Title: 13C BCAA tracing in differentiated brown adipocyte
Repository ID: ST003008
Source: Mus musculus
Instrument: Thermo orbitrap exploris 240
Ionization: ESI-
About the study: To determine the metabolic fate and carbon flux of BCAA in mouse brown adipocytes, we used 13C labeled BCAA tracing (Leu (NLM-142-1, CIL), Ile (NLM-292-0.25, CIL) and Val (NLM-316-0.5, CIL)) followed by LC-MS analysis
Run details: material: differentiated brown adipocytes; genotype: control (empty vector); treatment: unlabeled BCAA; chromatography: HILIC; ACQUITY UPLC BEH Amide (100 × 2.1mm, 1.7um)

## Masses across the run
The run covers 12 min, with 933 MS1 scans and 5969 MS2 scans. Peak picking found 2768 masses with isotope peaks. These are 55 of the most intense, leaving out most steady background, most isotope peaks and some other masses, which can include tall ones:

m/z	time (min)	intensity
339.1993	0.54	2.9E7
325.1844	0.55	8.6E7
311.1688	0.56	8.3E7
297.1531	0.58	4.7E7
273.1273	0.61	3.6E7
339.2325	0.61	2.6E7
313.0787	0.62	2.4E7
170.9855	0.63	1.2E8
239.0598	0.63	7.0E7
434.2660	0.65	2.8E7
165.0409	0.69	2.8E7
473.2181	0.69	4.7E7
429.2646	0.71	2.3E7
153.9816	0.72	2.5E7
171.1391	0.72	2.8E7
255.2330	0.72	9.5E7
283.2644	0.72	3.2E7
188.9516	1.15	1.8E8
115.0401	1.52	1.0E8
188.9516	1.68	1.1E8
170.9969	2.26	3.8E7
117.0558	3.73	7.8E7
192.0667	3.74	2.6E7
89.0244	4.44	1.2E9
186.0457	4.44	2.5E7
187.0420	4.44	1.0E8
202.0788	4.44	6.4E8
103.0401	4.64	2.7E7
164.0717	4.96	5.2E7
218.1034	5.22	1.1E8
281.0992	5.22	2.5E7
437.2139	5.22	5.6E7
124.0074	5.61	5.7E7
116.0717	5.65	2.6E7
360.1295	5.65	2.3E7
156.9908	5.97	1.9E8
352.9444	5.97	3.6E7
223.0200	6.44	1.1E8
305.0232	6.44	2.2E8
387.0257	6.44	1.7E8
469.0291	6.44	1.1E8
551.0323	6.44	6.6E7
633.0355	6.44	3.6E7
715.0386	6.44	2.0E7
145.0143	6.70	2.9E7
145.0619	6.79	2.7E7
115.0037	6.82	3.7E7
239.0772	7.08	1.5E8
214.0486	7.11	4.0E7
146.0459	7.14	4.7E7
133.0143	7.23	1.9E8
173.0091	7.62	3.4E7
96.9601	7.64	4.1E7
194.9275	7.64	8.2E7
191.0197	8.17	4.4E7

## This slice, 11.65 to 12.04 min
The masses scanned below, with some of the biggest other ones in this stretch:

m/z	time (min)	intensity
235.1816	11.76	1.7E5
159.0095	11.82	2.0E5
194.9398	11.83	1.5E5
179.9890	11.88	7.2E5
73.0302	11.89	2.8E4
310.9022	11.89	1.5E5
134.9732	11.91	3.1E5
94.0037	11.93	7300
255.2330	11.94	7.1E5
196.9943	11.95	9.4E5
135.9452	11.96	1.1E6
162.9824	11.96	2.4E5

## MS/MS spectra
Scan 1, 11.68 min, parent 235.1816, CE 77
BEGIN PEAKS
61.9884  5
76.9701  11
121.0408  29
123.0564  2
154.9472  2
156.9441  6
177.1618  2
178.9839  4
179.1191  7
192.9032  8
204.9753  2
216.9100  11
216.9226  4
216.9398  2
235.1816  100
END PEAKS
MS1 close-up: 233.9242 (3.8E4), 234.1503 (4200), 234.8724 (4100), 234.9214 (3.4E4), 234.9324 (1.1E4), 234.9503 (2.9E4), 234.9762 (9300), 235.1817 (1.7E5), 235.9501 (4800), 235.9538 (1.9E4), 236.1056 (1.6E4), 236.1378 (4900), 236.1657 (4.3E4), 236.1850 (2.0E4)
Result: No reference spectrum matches. No formula scored well. Mass differences fit C4H8 to 179.1191. Low-mass fragments fit 123.0564 C6H7N2O-.

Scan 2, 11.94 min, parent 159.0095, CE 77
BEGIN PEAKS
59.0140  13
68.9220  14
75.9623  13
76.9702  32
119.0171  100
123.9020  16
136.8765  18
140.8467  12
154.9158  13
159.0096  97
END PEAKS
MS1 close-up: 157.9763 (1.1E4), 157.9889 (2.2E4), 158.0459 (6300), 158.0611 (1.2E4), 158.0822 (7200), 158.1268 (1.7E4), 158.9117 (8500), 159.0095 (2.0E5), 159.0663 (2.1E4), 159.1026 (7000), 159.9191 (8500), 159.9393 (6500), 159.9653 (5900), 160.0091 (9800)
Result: Reads as inorganic or metal-containing ion. Estimated probability 0.65.

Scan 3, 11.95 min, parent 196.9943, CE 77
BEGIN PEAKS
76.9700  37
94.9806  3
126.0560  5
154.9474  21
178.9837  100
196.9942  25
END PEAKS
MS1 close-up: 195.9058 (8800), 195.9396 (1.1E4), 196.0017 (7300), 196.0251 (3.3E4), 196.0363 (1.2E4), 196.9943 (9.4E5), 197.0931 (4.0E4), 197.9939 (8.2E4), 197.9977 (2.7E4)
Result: Reads as inorganic or metal-containing ion. Estimated probability 0.80.

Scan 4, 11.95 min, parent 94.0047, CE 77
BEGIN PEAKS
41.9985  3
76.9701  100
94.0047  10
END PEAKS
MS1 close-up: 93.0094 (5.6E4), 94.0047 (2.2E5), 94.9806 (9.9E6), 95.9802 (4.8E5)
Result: Reads as inorganic or metal-containing ion. Estimated probability 0.80.

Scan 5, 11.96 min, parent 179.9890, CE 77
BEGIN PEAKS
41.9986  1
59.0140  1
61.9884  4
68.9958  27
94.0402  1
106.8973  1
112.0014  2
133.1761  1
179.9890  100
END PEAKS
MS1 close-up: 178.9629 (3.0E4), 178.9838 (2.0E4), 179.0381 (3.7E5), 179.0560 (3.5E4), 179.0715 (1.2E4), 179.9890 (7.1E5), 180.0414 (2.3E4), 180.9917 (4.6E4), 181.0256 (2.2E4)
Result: Tentative composition C3F6NO-. Estimated probability 0.79.
Peak assignments:
  m/z 179.9890 C3F6NO- (precursor)
  m/z 68.9958 CF3-
  m/z 41.9986 CNO-

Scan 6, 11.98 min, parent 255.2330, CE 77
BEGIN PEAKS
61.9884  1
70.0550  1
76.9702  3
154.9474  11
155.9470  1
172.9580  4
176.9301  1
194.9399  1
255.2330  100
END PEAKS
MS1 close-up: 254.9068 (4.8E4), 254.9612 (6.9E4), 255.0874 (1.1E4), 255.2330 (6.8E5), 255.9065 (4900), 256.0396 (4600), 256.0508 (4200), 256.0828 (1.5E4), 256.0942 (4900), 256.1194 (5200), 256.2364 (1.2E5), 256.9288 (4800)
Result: Composition C16H31O2-; not identified further.

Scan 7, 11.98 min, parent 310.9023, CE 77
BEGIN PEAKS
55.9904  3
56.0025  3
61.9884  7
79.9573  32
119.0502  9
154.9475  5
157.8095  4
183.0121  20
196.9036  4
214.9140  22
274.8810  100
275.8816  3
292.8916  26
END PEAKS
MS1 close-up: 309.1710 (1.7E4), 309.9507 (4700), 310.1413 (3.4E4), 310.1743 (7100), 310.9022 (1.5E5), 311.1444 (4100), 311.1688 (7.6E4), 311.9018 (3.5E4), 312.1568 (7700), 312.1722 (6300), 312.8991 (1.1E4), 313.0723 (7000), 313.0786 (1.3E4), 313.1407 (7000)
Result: Reads as inorganic or metal-containing ion. Estimated probability 0.80.

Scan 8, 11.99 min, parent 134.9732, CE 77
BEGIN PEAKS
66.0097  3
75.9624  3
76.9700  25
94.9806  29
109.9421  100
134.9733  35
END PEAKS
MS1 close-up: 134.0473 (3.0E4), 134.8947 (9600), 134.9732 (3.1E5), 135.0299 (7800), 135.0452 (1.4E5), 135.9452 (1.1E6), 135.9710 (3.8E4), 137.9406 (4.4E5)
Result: Reads as inorganic or metal-containing ion. Estimated probability 0.80.

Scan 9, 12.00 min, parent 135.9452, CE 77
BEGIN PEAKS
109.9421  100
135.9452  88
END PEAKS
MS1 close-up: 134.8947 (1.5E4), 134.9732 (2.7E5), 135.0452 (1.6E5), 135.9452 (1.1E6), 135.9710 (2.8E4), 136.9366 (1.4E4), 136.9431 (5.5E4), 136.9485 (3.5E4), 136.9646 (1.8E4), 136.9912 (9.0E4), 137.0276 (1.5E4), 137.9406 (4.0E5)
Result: Reads as inorganic or metal-containing ion. Estimated probability 0.80.

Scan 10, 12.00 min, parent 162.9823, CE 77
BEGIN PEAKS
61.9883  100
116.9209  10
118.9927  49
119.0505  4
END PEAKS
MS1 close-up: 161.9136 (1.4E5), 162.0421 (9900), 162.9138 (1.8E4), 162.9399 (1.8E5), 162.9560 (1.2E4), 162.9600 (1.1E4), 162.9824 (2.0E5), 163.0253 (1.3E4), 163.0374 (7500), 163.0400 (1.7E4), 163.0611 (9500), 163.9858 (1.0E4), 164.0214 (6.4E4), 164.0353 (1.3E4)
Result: Tentative composition C3F5O2-. A better scan would help confirm this. Some main peaks are unassigned, so the spectrum may be mixed. The spectrum may be mixed.

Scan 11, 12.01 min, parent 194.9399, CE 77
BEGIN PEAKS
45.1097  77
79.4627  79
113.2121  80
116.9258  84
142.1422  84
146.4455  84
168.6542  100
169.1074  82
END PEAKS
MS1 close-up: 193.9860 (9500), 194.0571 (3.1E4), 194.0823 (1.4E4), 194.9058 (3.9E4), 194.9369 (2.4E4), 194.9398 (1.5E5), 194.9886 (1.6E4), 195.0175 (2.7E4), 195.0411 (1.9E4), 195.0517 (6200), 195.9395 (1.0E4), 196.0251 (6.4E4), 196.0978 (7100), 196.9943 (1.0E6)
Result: Reads as inorganic or metal-containing ion. A better scan would help confirm this. Estimated probability 0.78.

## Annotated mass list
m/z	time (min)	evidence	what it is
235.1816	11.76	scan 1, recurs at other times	unknown (perhaps background, or a peak's tail)
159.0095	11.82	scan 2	probably an inorganic or metal-containing ion
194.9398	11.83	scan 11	probably an inorganic or metal-containing ion
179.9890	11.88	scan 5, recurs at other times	tentatively C3F6NO- (perhaps background, or a peak's tail)
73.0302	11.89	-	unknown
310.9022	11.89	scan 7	probably an inorganic or metal-containing ion
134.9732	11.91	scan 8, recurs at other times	probably an inorganic or metal-containing ion (perhaps background, or a peak's tail)
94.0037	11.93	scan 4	probably an inorganic or metal-containing ion
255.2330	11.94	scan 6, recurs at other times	probably C16H31O2- (perhaps background, or a peak's tail)
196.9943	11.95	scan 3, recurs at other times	probably an inorganic or metal-containing ion (perhaps background, or a peak's tail)
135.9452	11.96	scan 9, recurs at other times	probably an inorganic or metal-containing ion (perhaps background, or a peak's tail)
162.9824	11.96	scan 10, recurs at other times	tentatively C3F5O2- (the spectrum may be mixed) (perhaps background, or a peak's tail)